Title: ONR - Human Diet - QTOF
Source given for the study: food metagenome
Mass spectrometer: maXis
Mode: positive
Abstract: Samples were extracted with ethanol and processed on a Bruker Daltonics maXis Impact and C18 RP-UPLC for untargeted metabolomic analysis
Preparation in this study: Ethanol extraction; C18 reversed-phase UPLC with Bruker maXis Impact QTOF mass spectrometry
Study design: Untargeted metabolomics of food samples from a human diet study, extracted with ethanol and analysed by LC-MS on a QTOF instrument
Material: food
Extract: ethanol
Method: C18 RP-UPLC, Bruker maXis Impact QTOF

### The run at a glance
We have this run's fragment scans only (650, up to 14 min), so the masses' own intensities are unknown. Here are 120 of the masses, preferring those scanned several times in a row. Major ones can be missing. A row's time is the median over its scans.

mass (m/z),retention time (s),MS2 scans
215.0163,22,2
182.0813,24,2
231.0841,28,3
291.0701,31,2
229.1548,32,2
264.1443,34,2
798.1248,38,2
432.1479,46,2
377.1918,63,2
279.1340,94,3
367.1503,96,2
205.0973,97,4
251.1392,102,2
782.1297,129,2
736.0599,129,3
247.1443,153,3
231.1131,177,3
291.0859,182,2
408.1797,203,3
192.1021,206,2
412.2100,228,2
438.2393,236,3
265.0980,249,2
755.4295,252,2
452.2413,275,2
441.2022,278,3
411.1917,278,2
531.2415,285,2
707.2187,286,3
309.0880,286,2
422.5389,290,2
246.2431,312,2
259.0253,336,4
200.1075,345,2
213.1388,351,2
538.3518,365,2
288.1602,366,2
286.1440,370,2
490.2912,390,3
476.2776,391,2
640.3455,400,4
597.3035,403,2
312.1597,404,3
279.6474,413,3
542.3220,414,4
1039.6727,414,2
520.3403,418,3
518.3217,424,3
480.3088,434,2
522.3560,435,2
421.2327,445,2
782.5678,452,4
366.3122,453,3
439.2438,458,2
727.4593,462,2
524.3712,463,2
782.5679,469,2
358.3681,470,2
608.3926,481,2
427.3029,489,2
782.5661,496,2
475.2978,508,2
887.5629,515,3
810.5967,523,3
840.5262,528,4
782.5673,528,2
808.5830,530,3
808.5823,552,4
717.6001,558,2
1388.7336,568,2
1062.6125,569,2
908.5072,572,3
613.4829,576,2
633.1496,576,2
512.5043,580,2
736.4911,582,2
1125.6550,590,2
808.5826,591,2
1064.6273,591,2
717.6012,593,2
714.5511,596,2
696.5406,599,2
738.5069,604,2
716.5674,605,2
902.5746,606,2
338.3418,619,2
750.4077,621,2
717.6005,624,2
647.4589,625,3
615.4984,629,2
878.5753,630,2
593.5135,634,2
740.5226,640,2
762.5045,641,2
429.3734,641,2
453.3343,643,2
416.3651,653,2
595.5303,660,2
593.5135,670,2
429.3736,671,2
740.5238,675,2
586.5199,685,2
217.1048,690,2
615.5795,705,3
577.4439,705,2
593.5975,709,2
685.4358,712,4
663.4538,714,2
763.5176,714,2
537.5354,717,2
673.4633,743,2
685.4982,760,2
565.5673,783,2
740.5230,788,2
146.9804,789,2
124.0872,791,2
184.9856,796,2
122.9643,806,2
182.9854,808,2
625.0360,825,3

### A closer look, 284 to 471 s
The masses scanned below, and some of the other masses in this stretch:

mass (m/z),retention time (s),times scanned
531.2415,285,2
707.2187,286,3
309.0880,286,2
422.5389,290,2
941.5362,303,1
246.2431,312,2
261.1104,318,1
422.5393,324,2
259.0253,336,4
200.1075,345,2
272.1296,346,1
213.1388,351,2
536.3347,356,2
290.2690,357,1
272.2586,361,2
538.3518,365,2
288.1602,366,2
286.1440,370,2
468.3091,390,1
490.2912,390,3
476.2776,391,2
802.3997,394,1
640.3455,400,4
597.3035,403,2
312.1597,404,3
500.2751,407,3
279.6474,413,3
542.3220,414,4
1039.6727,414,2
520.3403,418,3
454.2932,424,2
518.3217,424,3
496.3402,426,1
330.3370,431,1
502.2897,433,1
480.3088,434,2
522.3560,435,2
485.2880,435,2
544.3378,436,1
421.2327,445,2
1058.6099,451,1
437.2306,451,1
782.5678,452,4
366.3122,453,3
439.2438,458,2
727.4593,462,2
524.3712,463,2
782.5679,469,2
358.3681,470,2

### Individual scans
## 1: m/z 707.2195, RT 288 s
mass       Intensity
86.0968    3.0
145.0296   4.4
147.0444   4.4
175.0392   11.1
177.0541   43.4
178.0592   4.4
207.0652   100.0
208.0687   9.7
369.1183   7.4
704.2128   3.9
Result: The ion is C33H39O17+. Estimated probability 0.96. Likely class: Cinnamic acids and derivatives.
Ranked candidates for C33H40O18 [M+H-H2O]+:
  2-Feruloyl-1-sinapoylgentiobiose, COc1cc(C=CC(=O)OC2C(OC(=O)C=Cc3cc(OC)c(O)c(OC)c3)OC(COC3OC(CO)C(O)C(O)C3O)C(O)C2O)ccc1O (0.06)
  Arillanin A, COc1cc(C=CC(=O)OC2C(O)C(CO)OC2(CO)OC2OC(COC(=O)C=Cc3cc(OC)c(O)c(OC)c3)C(O)C(O)C2O)ccc1O (0.04)
  COc1cc(C=CC(=O)OC2C(O)C(CO)OC(OC3(CO)OC(COC(=O)C=Cc4cc(OC)c(O)c(OC)c4)C(O)C3O)C2O)ccc1O (0.03)
  other (0.87)
Assigned peaks:
  145.0296 C9H5O2+
  147.0444 C9H7O2+
  175.0392 C10H7O3+
  177.0541 C10H9O3+
  207.0652 C11H11O4+
  369.1183 C17H21O9+

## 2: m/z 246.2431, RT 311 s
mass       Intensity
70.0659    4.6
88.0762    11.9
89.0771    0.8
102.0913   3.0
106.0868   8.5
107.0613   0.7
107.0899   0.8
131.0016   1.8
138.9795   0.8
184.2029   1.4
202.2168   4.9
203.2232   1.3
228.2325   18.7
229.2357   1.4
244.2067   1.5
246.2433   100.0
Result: The ion is C14H32NO2+. Estimated probability 1.00.
Assigned peaks:
  202.2168 C12H28NO+ (C2H4O lost)
  228.2325 C14H30NO+ (H2O lost)
  246.2433 precursor

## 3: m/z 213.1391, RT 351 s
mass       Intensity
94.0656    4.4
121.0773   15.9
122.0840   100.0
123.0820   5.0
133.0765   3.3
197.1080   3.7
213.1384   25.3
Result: C14H17N2+; most likely C14H16N2 as [M+H]+. No structure assigned. Estimated probability 0.99.
Ranked candidates for C14H16N2 [M+H]+:
  3,5-dimethyl-2-(2-phenylethyl)pyrazine, Cc1cnc(CCc2ccccc2)c(C)n1 (0.09)
  2,5-dimethyl-3-(2-phenylethyl)pyrazine, Cc1cnc(C)c(CCc2ccccc2)n1 (in silico) (0.03)
  other (0.88)
Assigned peaks:
  94.0656 C6H8N+
  122.0840 C7H10N2+•
  213.1384 precursor

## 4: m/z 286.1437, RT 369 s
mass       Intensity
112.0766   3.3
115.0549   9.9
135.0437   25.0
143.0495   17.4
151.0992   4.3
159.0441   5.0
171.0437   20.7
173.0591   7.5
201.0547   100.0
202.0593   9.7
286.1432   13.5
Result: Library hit: Piperine; C17H19NO3; [M+H]+; c12ccc(C=CC=CC(=O)N3CCCCC3)cc1OCO2.
Assigned peaks:
  112.0766 C6H10NO+ from *C(=O)N1CCCCC1
  115.0549 C9H7+
  135.0437 C8H7O2+
  143.0495 C10H7O+
  159.0441 C10H7O2+
  171.0437 C11H7O2+
  173.0591 C11H9O2+ from *C=CC=Cc1ccc2c(c1)OCO2
  201.0547 C12H9O3+ from *C(=O)C=CC=Cc1ccc2c(c1)OCO2
  286.1432 precursor

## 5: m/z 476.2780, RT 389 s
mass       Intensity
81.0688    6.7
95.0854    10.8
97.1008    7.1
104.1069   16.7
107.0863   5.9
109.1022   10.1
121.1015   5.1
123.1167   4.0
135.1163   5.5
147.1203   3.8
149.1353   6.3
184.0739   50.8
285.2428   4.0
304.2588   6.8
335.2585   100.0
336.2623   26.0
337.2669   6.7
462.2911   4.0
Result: The ion is C23H43NO7P+. Estimated probability 1.00.
Assigned peaks:
  95.0854 C7H11+
  97.1008 C7H13+
  104.1069 C5H14NO+
  107.0863 C8H11+
  109.1022 C8H13+
  121.1015 C9H13+
  135.1163 C10H15+
  184.0739 C5H15NO4P+
  285.2428 C17H33O3+
  335.2585 C21H35O3+

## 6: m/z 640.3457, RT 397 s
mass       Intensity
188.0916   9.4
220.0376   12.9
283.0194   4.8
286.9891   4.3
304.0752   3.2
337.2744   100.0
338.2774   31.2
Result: The ion is C29H55NO12P+. Estimated probability 1.00.
Assigned peaks:
  188.0916 C8H14NO4+
  220.0376 C7H11NO5P+
  337.2744 C21H37O3+

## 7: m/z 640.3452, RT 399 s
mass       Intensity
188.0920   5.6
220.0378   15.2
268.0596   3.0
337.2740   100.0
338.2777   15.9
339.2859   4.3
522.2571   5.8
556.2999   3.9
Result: C29H55NO12P+; most likely C29H54NO12P as [M+H]+. No structure assigned. Estimated probability 0.99.
Ranked candidates for C29H54NO12P [M+H]+:
  CCCCCC=CCC=CCCCCCCCC(=O)OC(CO)COP(=O)(O)OCCNCC1(O)OCC(O)C(O)C1O (0.19)
  CCCCCC=CCC=CCCCCCCCC(=O)OCC(O)COP(=O)(O)OCCNCC1(O)OCC(O)C(O)C1O (0.18)
  other (0.63)
Assigned peaks:
  188.0920 C8H14NO4+
  220.0378 C7H11NO5P+
  337.2740 C21H37O3+

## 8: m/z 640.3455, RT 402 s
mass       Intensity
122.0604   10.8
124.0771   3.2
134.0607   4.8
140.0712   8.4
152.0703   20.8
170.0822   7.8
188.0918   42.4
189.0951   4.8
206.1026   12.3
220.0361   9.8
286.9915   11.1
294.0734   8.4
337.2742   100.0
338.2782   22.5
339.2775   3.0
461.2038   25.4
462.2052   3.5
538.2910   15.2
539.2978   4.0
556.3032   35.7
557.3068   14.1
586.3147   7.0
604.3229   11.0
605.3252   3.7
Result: C29H55NO12P+; most likely C29H54NO12P as [M+H]+. No structure assigned. Estimated probability 0.97.
Ranked candidates for C29H54NO12P [M+H]+:
  CCCCCC=CCC=CCCCCCCCC(=O)OCC(O)COP(=O)(O)OCCNCC1(O)OCC(O)C(O)C1O (0.44)
  CCCCCC=CCC=CCCCCCCCC(=O)OC(CO)COP(=O)(O)OCCNCC1(O)OCC(O)C(O)C1O (0.27)
  Hexosyl LPE 18:2, CCCCCC=CCC=CCCCCCCCC(=O)OC(CO)COP(=O)(O)OCCNC1OC(CO)C(O)C(O)C1O (0.06)
  other (0.23)
Assigned peaks:
  122.0604 C7H8NO+
  134.0607 C8H8NO+
  140.0712 C7H10NO2+
  152.0703 C8H10NO2+
  170.0822 C8H12NO3+
  188.0918 C8H14NO4+
  206.1026 C8H16NO5+
  294.0734 C10H17NO7P+
  337.2742 C21H37O3+
  556.3032 C28H47NO8P+
  586.3147 C29H49NO9P+ (3 H2O lost)

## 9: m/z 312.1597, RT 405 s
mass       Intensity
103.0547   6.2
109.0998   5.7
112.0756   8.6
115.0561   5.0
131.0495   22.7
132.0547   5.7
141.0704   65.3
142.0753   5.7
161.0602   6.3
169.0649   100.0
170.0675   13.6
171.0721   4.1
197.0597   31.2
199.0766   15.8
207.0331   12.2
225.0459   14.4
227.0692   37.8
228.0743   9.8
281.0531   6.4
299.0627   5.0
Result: The ion is C19H22NO3+. Estimated probability 1.00. Likely class: Benzodioxoles.
Assigned peaks:
  103.0547 C8H7+
  112.0756 C6H10NO+
  131.0495 C9H7O+
  141.0704 C11H9+
  161.0602 C10H9O2+
  169.0649 C12H9O+
  197.0597 C13H9O2+
  199.0766 C13H11O2+

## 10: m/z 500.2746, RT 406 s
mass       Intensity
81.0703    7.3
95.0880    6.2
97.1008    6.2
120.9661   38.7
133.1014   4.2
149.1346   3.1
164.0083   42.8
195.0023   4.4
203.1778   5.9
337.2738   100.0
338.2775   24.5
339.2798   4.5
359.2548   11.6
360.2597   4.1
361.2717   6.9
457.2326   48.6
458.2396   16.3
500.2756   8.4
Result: Lipid LPE 18:2 (C23H44NO7P, [M+Na]+); chains and positions are not fixed. Estimated probability 0.91.
Assigned peaks:
  81.0703 C6H9+
  97.1008 C7H13+
  133.1014 C10H13+
  164.0083 C2H8NNaO4P+
  195.0023 C3H9NaO6P+
  337.2738 C21H37O3+
  359.2548 C21H36NaO3+
  361.2717 C21H38NaO3+
  457.2326 C21H39NaO7P+ (C2H5N lost)
  500.2756 precursor

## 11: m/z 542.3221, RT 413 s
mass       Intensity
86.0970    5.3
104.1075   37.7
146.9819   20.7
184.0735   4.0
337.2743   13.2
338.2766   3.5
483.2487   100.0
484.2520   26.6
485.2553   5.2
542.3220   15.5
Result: C26H50NNaO7P+; most likely C26H50NO7P as [M+Na]+. No structure assigned. Estimated probability 0.99.
Assigned peaks:
  86.0970 C5H12N+
  104.1075 C5H14NO+
  146.9819 C2H5NaO4P+
  337.2743 C21H37O3+
  483.2487 C23H41NaO7P+ (C3H9N lost)
  542.3220 precursor

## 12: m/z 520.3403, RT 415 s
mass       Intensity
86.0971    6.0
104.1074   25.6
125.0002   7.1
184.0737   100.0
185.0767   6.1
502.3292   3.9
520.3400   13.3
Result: Elutes with scan 11, and the two masses fit one molecule, C26H50NO7P, as [M+Na]+ there and [M+H]+ here. Level 3: LPC 18:2 | C26H50NO7P | [M+H]+. The chain is known only by its carbons and double bonds.
Assigned peaks:
  86.0971 C5H12N+
  104.1074 C5H14NO+
  125.0002 C2H6O4P+
  184.0737 C5H15NO4P+
  520.3400 precursor

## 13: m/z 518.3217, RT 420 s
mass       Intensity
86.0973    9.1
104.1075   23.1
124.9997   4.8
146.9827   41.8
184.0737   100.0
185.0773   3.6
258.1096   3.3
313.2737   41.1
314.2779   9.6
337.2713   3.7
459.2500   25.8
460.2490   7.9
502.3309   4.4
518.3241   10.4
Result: The ion is C24H50NNaO7P+. Estimated probability 1.00.
Assigned peaks:
  86.0973 C5H12N+
  104.1075 C5H14NO+
  146.9827 C2H5NaO4P+
  313.2737 C19H37O3+
  459.2500 C21H41NaO7P+ (C3H9N lost)
  518.3241 precursor

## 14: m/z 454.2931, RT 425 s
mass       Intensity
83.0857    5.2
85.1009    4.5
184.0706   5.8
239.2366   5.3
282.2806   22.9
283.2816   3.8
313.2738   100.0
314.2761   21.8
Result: The ion is C21H45NO7P+. Estimated probability 1.00.
Assigned peaks:
  83.0857 C6H11+
  85.1009 C6H13+
  239.2366 C16H31O+
  282.2806 C18H36NO+
  313.2738 C19H37O3+

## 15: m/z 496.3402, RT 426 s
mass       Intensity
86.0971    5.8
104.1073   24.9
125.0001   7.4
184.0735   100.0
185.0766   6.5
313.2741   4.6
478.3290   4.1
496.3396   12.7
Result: Level 3: LPC 16:0 | C24H50NO7P | [M+H]+. The spectrum gives chain length, not branching or attachment site.
Assigned peaks:
  86.0971 C5H12N+
  104.1073 C5H14NO+
  125.0001 C2H6O4P+
  184.0735 C5H15NO4P+
  313.2741 C19H37O3+
  478.3290 C24H49NO6P+ (H2O lost)
  496.3396 precursor

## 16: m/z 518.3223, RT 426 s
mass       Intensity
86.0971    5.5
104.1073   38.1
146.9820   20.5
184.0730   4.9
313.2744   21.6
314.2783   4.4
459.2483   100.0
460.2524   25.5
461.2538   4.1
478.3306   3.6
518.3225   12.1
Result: Elutes with scan 15, and together they fit one molecule, C24H50NO7P, as [M+H]+ there and [M+Na]+ here. [M+Na]+ of C24H50NO7P. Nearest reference: LPC 16:0; the fit is partial. The spectrum gives chain length, not branching or attachment site.
Assigned peaks:
  86.0971 C5H12N+
  104.1073 C5H14NO+
  146.9820 C2H5NaO4P+
  313.2744 C19H37O3+
  459.2483 C21H41NaO7P+ (C3H9N lost)
  518.3225 precursor

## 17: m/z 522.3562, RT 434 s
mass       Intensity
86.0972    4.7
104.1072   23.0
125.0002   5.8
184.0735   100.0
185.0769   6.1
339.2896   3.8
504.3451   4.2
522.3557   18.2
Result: lysophosphatidylcholine; LPC 18:1; C26H52NO7P; [M+H]+. The chain is known only by its carbons and double bonds.
Assigned peaks:
  86.0972 C5H12N+
  104.1072 C5H14NO+
  125.0002 C2H6O4P+
  184.0735 C5H15NO4P+
  504.3451 C26H51NO6P+ (H2O lost)
  522.3557 precursor

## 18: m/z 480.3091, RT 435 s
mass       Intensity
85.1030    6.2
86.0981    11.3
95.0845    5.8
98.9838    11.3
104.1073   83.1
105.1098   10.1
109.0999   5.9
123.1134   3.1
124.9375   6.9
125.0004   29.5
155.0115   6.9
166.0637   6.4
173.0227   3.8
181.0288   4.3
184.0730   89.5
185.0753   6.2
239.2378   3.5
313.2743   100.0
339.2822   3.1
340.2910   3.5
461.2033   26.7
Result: Level 3: LPC 15:1 | C23H46NO7P | [M+H]+. Double-bond position and branching are not determined.
Assigned peaks:
  98.9838 H4O4P+
  104.1073 C5H14NO+
  125.0004 C2H6O4P+
  155.0115 C3H8O5P+
  166.0637 C5H13NO3P+
  184.0730 C5H15NO4P+
  313.2743 C19H37O3+

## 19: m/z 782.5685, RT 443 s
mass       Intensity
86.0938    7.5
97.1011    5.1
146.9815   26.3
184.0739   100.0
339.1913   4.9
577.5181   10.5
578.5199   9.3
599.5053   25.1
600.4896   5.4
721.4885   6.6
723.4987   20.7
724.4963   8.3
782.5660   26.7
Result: The ion is C42H82NNaO8P+. Estimated probability 0.97. Likely class: Glycerophospholipids.
Assigned peaks:
  97.1011 C7H13+
  146.9815 C2H5NaO4P+
  599.5053 C39H67O4+
  782.5660 precursor

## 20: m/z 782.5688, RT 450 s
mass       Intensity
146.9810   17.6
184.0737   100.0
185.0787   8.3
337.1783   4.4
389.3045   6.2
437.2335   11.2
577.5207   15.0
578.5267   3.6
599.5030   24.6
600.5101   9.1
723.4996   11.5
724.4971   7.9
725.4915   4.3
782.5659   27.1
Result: The ion is C42H82NNaO8P+. Estimated probability 0.97.
Assigned peaks:
  577.5207 C37H69O4+
  782.5659 precursor

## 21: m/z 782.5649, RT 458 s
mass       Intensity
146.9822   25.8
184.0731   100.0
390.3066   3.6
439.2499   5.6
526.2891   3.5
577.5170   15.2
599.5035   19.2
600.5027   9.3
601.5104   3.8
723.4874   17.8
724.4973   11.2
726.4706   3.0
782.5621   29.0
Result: The ion is C42H82NNaO8P+. Estimated probability 0.97. Likely class: Glycerophospholipids.
Assigned peaks:
  146.9822 C2H5NaO4P+
  577.5170 C35H70NaO4+
  782.5621 precursor

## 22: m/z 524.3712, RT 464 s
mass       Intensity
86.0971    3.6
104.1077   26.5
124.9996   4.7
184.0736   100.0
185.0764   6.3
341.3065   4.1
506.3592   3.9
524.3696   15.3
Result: lysophosphatidylcholine; LPC 18:0; C26H54NO7P; [M+H]+.
Assigned peaks:
  104.1077 C5H14NO+
  124.9996 C2H6O4P+
  184.0736 C5H15NO4P+
  341.3065 C21H41O3+
  524.3696 precursor

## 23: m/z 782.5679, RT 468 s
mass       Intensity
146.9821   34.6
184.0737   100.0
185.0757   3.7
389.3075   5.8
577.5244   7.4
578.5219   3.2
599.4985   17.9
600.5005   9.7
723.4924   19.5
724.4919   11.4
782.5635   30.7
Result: The ion is C42H82NNaO8P+. Estimated probability 0.97.
Assigned peaks:
  146.9821 C2H5NaO4P+
  723.4924 C39H73NaO8P+ (C3H9N lost)
  724.4919 C38H72NNaO8P+ (C4H10 lost)
  782.5635 precursor

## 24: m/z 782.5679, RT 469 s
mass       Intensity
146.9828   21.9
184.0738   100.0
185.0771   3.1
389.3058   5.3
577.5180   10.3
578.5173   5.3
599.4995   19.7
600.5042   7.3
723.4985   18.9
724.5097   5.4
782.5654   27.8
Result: The ion is C42H82NNaO8P+. Estimated probability 0.97. Likely class: Glycerophospholipids.
Assigned peaks:
  146.9828 C2H5NaO4P+
  389.3058 C25H41O3+
  599.4995 C37H68NaO4+
  782.5654 precursor

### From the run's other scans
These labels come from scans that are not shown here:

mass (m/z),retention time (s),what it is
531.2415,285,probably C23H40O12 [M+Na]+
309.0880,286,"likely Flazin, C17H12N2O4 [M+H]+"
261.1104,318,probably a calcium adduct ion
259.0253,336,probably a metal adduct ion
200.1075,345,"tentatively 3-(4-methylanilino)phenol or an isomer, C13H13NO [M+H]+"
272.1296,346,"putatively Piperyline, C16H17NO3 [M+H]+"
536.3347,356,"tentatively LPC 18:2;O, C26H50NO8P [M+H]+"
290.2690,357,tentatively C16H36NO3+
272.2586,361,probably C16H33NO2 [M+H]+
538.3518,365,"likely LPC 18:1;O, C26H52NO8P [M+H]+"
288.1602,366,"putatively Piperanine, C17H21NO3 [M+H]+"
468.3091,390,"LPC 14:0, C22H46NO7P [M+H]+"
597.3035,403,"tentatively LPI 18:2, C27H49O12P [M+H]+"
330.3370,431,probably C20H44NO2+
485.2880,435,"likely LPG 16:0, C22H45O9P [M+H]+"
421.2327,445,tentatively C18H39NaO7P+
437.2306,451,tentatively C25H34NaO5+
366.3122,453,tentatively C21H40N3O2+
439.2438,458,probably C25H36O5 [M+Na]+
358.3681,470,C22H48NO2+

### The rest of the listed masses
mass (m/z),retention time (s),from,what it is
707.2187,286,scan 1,C33H39O17+
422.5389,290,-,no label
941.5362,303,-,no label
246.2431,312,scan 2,C14H32NO2+
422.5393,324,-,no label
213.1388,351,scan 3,probably C14H16N2 [M+H]+
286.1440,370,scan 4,"putatively Piperine, C17H19NO3 [M+H]+"
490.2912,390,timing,probably [M+Na]+ of the molecule that gives 468.3091 (LPC 14:0)
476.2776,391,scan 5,C23H43NO7P+
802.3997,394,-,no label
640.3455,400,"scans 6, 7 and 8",probably C29H54NO12P [M+H]+
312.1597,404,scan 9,C19H22NO3+
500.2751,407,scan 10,"LPE 18:2, C23H44NO7P [M+Na]+"
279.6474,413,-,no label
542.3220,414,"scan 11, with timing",probably [M+Na]+ of the molecule that gives 520.3403 (LPC 18:2)
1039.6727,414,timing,probably [2M+H]+ of the molecule that gives 520.3403 (LPC 18:2)
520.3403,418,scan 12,"LPC 18:2, C26H50NO7P [M+H]+"
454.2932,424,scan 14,C21H45NO7P+
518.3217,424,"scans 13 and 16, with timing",probably [M+Na]+ of the molecule that gives 496.3402 (LPC 16:0)
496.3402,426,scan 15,"LPC 16:0, C24H50NO7P [M+H]+"
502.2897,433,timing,probably [M+Na]+ of the molecule that gives 480.3088 (LPC 15:1)
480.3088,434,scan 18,"LPC 15:1, C23H46NO7P [M+H]+"
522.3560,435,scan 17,"LPC 18:1, C26H52NO7P [M+H]+"
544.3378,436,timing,probably [M+Na]+ of the molecule that gives 522.3560 (LPC 18:1)
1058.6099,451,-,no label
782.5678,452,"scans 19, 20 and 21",C42H82NNaO8P+
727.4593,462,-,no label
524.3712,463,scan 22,"LPC 18:0, C26H54NO7P [M+H]+"
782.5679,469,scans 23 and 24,C42H82NNaO8P+

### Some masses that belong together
- At 390 s, 2 masses probably come from one molecule, LPC 14:0 (C22H46NO7P): 468.3091 [M+H]+ and 490.2912 [M+Na]+.
- At 418 s, 3 masses probably come from one molecule, LPC 18:2 (C26H50NO7P): 520.3403 [M+H]+, 542.3220 [M+Na]+ and 1039.6727 [2M+H]+.
- At 426 s, 2 masses probably come from one molecule, LPC 16:0 (C24H50NO7P): 496.3402 [M+H]+ and 518.3217 [M+Na]+.
- At 434 s, 2 masses probably come from one molecule, LPC 15:1 (C23H46NO7P): 480.3088 [M+H]+ and 502.2897 [M+Na]+.
- At 435 s, 2 masses probably come from one molecule, LPC 18:1 (C26H52NO7P): 522.3560 [M+H]+ and 544.3378 [M+Na]+.